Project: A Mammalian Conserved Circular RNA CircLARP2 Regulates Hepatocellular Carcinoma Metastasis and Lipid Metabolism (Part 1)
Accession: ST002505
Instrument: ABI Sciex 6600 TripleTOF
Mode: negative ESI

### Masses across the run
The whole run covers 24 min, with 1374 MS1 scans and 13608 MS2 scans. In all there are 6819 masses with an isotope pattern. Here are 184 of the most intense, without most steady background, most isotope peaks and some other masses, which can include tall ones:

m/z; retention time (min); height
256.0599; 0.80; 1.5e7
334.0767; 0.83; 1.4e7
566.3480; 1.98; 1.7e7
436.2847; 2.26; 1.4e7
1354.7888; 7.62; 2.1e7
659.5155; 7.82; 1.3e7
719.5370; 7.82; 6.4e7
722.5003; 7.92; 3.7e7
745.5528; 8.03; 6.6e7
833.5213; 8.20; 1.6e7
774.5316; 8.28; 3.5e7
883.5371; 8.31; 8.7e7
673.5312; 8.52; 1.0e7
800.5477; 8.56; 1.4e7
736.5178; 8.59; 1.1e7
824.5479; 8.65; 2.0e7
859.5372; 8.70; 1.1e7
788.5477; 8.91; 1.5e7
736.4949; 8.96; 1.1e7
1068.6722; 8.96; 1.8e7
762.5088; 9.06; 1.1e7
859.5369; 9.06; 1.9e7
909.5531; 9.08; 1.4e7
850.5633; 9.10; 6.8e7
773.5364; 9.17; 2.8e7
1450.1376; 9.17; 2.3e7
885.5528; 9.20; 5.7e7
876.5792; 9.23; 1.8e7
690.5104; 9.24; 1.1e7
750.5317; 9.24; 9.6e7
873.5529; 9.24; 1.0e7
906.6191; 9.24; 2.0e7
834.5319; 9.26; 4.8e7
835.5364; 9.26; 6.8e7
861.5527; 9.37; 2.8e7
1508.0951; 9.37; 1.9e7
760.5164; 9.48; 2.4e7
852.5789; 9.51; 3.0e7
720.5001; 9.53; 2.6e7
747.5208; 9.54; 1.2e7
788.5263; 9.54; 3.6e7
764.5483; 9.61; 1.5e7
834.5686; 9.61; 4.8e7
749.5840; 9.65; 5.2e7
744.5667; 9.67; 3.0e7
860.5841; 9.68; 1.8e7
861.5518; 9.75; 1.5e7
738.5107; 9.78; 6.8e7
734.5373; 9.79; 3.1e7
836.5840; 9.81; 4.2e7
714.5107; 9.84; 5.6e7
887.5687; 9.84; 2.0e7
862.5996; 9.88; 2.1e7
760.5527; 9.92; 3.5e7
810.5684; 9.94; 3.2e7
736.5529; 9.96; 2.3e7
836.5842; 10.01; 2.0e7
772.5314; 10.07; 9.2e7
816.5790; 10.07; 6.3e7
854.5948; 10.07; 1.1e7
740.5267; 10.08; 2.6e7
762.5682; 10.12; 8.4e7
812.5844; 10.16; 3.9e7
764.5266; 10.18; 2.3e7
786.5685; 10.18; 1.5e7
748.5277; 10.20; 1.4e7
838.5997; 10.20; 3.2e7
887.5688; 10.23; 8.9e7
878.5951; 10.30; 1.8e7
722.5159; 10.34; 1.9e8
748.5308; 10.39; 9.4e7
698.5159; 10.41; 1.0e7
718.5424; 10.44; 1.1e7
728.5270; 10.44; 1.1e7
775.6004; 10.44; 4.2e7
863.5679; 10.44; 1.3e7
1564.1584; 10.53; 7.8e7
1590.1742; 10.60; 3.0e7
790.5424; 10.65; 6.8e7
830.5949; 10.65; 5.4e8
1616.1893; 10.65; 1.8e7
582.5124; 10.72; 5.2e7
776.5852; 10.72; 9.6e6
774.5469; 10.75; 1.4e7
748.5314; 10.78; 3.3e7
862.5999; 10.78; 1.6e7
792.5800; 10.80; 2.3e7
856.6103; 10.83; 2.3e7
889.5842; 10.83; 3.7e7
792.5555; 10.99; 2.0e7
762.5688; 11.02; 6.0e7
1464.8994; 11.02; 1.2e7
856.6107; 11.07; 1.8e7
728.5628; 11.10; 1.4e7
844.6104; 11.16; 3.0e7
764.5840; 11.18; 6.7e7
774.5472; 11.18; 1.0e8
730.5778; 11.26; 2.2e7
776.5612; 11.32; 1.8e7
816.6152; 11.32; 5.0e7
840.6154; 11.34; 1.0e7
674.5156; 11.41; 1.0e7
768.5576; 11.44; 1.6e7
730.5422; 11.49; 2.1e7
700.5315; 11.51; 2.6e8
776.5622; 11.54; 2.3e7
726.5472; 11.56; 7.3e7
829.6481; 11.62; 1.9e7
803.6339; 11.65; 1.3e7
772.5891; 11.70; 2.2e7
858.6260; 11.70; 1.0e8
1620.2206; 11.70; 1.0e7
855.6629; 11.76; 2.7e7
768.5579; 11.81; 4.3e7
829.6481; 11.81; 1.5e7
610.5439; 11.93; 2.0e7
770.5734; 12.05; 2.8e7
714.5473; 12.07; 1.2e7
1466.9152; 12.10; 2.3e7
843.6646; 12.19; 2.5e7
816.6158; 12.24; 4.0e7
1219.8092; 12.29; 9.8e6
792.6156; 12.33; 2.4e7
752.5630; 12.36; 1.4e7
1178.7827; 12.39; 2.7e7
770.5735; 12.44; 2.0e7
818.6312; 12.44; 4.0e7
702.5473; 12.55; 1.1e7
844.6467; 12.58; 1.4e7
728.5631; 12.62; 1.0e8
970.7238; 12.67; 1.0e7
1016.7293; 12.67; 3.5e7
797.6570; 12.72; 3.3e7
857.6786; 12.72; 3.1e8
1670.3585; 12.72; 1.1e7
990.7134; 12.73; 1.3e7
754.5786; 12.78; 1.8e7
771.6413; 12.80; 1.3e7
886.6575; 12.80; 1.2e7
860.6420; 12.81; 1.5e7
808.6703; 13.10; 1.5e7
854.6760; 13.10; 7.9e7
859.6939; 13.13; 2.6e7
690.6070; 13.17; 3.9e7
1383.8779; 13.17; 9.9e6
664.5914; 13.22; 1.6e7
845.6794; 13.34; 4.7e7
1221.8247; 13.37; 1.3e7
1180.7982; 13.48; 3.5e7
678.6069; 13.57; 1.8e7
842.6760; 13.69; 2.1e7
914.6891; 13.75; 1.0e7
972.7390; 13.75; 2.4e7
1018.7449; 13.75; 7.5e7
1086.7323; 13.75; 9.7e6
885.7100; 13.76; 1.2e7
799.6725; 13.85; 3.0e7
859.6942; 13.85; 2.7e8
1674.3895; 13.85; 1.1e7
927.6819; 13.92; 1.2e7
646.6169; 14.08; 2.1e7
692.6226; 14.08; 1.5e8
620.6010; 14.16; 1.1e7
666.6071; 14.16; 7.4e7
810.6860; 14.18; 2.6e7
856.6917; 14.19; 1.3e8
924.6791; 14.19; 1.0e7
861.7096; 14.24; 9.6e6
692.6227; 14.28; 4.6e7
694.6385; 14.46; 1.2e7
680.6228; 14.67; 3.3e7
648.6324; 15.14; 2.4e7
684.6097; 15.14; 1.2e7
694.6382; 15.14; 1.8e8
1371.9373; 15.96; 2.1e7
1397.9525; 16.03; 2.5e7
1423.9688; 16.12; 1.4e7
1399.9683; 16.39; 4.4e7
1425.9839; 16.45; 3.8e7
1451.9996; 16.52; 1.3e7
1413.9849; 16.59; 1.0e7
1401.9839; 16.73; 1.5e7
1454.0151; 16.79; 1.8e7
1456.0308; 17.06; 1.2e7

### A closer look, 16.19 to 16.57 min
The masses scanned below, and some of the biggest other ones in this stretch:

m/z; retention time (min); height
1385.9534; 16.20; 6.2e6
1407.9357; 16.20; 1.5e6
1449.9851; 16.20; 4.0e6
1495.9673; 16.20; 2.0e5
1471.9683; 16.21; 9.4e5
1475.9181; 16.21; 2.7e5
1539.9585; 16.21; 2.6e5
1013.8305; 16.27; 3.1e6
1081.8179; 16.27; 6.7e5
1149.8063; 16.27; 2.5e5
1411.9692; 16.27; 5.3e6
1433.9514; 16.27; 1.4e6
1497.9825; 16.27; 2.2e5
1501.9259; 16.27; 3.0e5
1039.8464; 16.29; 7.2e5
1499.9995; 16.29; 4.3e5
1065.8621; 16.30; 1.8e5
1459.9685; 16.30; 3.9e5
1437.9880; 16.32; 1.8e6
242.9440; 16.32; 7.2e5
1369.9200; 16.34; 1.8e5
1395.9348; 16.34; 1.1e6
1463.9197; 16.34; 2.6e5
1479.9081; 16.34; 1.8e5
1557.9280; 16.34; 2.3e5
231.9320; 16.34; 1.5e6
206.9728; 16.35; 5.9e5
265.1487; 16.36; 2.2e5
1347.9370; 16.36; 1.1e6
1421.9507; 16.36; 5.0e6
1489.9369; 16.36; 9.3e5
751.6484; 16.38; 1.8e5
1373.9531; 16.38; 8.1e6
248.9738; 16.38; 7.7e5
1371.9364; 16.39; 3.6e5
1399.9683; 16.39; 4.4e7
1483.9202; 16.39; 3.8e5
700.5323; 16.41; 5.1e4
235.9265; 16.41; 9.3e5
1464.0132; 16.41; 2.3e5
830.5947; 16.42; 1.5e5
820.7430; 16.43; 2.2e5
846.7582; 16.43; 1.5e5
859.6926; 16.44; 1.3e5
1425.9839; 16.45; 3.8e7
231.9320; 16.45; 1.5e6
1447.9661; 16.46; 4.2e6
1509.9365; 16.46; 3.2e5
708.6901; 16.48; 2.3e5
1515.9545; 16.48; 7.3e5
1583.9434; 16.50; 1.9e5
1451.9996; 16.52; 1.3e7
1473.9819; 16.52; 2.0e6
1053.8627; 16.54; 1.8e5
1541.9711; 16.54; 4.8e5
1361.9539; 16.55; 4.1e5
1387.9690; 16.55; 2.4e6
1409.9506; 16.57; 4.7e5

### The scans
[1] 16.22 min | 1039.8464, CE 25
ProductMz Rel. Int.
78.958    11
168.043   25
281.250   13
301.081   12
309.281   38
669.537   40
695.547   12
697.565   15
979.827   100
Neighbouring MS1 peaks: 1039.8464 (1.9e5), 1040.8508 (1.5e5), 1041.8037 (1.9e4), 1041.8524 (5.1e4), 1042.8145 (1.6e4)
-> C60H116N2O9P-; most likely C59H115N2O7P as [M+HCOO]-. No structure assigned. (p = 0.86). Class: Organonitrogen compounds.
Chance of each structure for C59H116N2O7P [M+HCOO]-: CCCCCCCCC=CCCCCCCCCCC(=O)OC(C=CCCCCCCCCCCC)C(COP(=O)(O)OCC[N+](C)(C)C)NC(=O)CCCCCCCCCCCCCCCCC 9%; CCCCCCCCC=CCCCCCCCCCC(=O)OC(C=CCCCCCCCCCCCCC)C(COP(=O)(O)OCC[N+](C)(C)C)NC(=O)CCCCCCCCCCCCCCC 5%; something else 86%
Peak formulas, by exact mass: 168.043 = C4H11NO4P-; 281.250 = C18H33O2-; 301.081 = C8H18N2O8P-; 309.281 = C20H37O2-; 669.537 = C38H74N2O5P-; 979.827 = C58H112N2O7P- (C2H4O2 lost)

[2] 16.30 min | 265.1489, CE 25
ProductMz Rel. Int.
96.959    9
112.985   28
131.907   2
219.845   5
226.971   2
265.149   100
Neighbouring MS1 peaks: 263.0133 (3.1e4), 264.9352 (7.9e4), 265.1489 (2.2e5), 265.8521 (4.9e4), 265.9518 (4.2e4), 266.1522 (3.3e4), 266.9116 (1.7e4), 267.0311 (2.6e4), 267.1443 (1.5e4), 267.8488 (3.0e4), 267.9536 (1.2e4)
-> Best ion formula, uncertain: C12H25O4S-.

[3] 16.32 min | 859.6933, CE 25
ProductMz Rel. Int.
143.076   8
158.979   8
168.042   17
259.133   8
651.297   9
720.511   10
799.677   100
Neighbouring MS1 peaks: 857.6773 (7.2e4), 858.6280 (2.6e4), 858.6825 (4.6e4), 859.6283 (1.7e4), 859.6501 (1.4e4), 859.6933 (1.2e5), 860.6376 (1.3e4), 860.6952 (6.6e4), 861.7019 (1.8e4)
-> Best ion formula, uncertain: C48H96N2O8P-.

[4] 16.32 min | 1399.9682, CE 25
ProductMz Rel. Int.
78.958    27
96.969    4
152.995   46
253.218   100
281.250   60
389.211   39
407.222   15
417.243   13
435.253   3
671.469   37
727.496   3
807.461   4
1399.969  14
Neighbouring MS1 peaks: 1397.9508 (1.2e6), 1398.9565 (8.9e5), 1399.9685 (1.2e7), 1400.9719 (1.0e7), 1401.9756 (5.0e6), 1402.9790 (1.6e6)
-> Best ion formula, uncertain: C77H141O17P2-. This scan alone may not settle the call. (p = 0.69).
Peak formulas, by exact mass: 152.995 = C3H6O5P-; 253.218 = C16H29O2-; 281.250 = C18H33O2-; 389.211 = C19H34O6P-; 407.222 = C19H36O7P-; 417.243 = C21H38O6P-; 1399.969 = C77H141O17P2- (precursor)

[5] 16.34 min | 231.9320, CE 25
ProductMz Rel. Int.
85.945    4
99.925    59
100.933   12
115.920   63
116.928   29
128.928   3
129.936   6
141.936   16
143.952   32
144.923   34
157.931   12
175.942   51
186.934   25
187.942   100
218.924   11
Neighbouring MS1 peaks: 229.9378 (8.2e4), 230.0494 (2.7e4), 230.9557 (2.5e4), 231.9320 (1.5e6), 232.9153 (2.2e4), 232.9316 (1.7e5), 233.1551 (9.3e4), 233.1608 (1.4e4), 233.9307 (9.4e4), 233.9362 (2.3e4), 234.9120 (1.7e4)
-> Reads as inorganic or metal-containing ion. (p = 0.80)

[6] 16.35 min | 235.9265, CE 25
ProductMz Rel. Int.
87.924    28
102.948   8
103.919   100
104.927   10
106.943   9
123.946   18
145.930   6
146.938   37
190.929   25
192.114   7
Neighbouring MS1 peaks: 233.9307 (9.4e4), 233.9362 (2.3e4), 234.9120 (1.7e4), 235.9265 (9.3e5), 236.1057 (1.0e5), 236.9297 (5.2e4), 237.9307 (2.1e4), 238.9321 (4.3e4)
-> Reads as inorganic or metal-containing ion. (p = 0.80)

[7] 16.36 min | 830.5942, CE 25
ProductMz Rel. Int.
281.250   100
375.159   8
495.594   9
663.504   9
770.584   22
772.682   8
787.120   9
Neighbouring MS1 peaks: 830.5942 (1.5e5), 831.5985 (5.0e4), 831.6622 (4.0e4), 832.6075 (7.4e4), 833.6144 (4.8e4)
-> Probably PC 36:2, C44H84NO8P, as [M+HCOO]-. (p = 0.80).
Peak formulas, by exact mass: 281.250 = C18H33O2-; 375.159 = C17H28O7P-; 770.584 = C44H83O8P-•

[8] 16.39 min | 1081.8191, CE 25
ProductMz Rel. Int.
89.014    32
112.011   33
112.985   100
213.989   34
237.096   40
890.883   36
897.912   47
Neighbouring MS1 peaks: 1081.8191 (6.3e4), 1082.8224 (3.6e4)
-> Best ion formula, uncertain: C59H115N2NaO11P-. This ion alone may not settle the call.

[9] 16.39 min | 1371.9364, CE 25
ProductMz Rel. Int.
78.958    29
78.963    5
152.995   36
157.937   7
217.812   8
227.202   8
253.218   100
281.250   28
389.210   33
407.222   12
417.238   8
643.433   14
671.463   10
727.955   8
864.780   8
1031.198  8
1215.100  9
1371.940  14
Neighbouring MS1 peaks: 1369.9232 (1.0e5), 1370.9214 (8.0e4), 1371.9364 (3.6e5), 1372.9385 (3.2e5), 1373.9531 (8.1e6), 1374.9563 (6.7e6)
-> Best ion formula, uncertain: C75H137O17P2-. (p = 0.61).
Peak formulas, by exact mass: 152.995 = C3H6O5P-; 227.202 = C14H27O2-; 253.218 = C16H29O2-; 281.250 = C18H33O2-; 389.210 = C19H34O6P-; 407.222 = C19H36O7P-; 1371.940 = C75H137O17P2- (precursor)

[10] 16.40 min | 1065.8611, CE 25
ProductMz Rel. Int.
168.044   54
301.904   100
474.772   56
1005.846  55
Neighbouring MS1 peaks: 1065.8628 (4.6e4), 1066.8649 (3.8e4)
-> The ion is C62H118N2O9P-. This scan alone may not settle the call. Much of the strong signal is not assigned to this ion.

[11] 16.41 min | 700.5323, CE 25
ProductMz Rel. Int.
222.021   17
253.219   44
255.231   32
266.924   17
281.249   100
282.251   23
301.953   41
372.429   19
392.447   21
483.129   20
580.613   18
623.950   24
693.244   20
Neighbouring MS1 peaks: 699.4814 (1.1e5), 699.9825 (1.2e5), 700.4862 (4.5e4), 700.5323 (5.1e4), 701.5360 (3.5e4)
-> C39H75NO7P-; most likely C39H76NO7P as [M-H]-. No structure assigned.

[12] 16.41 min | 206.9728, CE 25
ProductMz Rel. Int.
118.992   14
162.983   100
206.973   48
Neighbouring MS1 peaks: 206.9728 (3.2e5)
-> Reads as inorganic or metal-containing ion. (p = 0.80)

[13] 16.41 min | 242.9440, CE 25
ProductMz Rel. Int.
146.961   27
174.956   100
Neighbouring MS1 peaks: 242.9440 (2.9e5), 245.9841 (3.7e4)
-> Reads as inorganic or metal-containing ion. (p = 0.65)

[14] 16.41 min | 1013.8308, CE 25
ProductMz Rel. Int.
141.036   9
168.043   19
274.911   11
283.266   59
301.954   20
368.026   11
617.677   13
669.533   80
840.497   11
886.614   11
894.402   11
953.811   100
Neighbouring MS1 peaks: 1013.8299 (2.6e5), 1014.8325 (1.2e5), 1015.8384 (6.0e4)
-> C58H114N2O9P-; most likely C57H113N2O7P as [M+HCOO]-. No structure assigned. (p = 0.86). Class: Sphingolipids.
Chance of each structure for C57H113N2O7P [M+HCOO]-: CCCCCCCCCCCCCC=CC(OC(=O)CCCCCCCCCCCCCCCCC)C(COP(=O)([O-])OCC[N+](C)(C)C)NC(=O)CCCCCCCCCCCCCCC 23%; CCCCCCCCCCCC=CC(OC(=O)CCCCCCCCCCCCCCCCC)C(COP(=O)([O-])OCC[N+](C)(C)C)NC(=O)CCCCCCCCCCCCCCCCC 11%; CCCCCCCCCCCCC=CC(OC(=O)CCCCCCCCCCCCCCCCC)C(COP(=O)([O-])OCC[N+](C)(C)C)NC(=O)CCCCCCCCCCCCCCCC 3%; something else 63%
Peak formulas, by exact mass: 168.043 = C4H11NO4P-; 283.266 = C18H35O2-; 953.811 = C56H110N2O7P- (C2H4O2 lost)

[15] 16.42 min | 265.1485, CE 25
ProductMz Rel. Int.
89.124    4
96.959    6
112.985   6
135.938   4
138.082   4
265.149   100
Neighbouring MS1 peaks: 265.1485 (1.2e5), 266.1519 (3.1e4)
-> Best ion formula, uncertain: C12H25O4S-. This scan alone may not settle the call.

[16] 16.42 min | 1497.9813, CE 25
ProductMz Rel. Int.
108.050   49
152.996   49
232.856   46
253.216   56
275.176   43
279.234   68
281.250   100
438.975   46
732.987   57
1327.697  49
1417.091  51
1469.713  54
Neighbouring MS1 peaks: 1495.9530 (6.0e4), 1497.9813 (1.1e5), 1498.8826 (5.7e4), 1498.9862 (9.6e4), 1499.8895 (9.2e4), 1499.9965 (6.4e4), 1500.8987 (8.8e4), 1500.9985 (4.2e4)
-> Best ion formula, uncertain: C83H144NaO17P2-. This ion alone may not settle the call.

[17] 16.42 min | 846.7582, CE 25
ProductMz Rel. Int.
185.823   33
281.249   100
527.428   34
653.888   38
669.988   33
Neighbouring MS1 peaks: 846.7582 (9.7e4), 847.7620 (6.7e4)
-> Best ion formula, uncertain: C53H100NO6-. This scan alone may not settle the call.

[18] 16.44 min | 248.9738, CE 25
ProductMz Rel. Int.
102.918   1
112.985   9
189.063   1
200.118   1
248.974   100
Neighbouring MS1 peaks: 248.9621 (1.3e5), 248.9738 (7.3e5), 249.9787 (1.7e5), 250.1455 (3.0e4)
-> Reads as inorganic or metal-containing ion. (p = 0.65)

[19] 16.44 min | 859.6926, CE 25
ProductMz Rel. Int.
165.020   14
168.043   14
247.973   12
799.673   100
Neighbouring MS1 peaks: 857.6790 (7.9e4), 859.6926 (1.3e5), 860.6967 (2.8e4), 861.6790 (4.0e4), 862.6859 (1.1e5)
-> C48H96N2O8P-; most likely C46H93N2O6P as [M+CH3COO]-. No structure assigned. This scan alone may not settle the call. (p = 0.76).
Peak formulas, by exact mass: 165.020 = C8H5O4-; 168.043 = C4H11NO4P-; 799.673 = C46H92N2O6P- (C2H4O2 lost)

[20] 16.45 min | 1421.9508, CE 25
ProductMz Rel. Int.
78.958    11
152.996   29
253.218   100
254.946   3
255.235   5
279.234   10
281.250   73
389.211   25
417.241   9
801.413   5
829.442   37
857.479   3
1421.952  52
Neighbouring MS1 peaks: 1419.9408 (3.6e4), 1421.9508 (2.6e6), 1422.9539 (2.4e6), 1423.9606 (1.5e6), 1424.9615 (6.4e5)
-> Best ion formula, uncertain: C77H140NaO17P2-. This ion alone may not settle the call. (p = 0.69).
Peak formulas, by exact mass: 253.218 = C16H29O2-; 255.235 = C16H31O2-; 279.234 = C18H31O2-; 281.250 = C18H33O2-; 417.241 = C19H39NaO6P-; 1421.952 = C77H140NaO17P2- (precursor)

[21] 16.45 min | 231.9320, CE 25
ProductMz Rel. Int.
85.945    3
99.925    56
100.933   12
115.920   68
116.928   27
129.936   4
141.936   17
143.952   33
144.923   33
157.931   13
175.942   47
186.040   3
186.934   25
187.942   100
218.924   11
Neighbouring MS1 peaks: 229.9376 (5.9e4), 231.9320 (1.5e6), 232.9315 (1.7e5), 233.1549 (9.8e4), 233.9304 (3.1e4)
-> Reads as inorganic or metal-containing ion. (p = 0.80)

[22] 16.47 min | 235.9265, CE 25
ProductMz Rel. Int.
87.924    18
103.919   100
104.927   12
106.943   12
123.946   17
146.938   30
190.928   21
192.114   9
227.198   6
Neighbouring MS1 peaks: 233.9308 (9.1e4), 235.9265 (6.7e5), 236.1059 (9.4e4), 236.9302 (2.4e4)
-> Reads as inorganic or metal-containing ion. (p = 0.80)

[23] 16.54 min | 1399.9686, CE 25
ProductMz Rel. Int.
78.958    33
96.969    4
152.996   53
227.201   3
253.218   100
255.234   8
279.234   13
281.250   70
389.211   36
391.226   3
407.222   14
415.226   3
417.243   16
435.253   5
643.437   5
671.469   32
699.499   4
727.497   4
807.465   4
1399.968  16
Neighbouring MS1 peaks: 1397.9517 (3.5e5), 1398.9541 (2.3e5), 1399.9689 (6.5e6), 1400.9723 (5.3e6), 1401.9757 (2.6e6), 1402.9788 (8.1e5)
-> Best ion formula, uncertain: C77H141O17P2-. (p = 0.71).
Peak formulas, by exact mass: 96.969 = H2O4P-; 152.996 = C3H6O5P-; 253.218 = C16H29O2-; 255.234 = C16H31O2-; 279.234 = C18H31O2-; 281.250 = C18H33O2-; 389.211 = C19H34O6P-; 407.222 = C19H36O7P-; 417.243 = C21H38O6P-; 435.253 = C21H40O7P-; 1399.968 = C77H141O17P2- (precursor)

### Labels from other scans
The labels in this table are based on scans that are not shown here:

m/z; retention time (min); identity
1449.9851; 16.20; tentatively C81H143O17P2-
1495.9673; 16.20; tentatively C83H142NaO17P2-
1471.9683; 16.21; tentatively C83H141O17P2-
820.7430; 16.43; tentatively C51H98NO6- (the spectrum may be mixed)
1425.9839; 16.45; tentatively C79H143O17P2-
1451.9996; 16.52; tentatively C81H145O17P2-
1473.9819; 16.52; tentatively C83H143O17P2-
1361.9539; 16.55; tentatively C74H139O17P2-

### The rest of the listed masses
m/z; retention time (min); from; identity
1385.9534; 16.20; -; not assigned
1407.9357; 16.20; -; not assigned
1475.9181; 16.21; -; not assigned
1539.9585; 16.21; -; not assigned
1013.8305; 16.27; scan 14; probably C57H113N2O7P [M+HCOO]-
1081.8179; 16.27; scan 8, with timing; probably [M+HCOO+HCOONa]- of the molecule that gives 1013.8305 (C57H113N2O7P)
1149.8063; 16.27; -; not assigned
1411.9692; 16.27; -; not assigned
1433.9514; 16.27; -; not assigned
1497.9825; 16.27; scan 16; tentatively C83H144NaO17P2-
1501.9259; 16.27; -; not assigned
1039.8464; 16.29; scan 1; probably C59H115N2O7P [M+HCOO]-
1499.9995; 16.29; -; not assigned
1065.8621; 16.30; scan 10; probably C62H118N2O9P- (the spectrum may be mixed)
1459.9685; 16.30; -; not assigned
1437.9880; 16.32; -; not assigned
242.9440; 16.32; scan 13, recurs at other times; probably an inorganic or metal-containing ion (perhaps background, or a peak's tail)
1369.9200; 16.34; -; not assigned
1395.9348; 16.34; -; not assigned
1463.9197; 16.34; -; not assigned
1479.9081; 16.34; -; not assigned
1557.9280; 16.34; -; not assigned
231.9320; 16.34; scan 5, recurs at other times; probably an inorganic or metal-containing ion (perhaps background, or a peak's tail)
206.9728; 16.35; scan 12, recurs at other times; probably an inorganic or metal-containing ion (perhaps background, or a peak's tail)
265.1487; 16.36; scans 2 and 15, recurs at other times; tentatively C12H25O4S- (perhaps background, or a peak's tail)
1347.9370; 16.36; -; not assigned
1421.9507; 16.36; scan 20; tentatively C77H140NaO17P2-
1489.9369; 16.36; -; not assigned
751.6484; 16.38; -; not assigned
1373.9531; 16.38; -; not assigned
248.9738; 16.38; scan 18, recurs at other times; probably an inorganic or metal-containing ion (perhaps background, or a peak's tail)
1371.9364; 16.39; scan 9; tentatively C75H137O17P2-
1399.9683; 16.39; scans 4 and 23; tentatively C77H141O17P2-
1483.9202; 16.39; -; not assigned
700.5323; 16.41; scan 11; probably C39H76NO7P [M-H]-
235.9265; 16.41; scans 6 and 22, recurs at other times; probably an inorganic or metal-containing ion (perhaps background, or a peak's tail)
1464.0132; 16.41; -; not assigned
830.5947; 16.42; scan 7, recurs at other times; likely PC 36:2, C44H84NO8P [M+HCOO]- (perhaps background, or a peak's tail)
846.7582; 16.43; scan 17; tentatively C53H100NO6-
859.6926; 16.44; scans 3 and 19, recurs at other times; probably C46H93N2O6P [M+CH3COO]- (perhaps background, or a peak's tail)
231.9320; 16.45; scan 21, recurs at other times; probably an inorganic or metal-containing ion (perhaps background, or a peak's tail)
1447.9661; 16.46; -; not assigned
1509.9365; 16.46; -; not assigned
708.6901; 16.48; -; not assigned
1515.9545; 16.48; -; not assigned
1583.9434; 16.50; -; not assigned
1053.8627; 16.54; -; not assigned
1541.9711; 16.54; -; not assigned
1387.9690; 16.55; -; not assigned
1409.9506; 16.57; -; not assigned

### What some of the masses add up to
- At 16.27 min, 2 masses probably come from one molecule, C57H113N2O7P: 1013.8305 [M+HCOO]- and 1081.8179 [M+HCOO+HCOONa]-.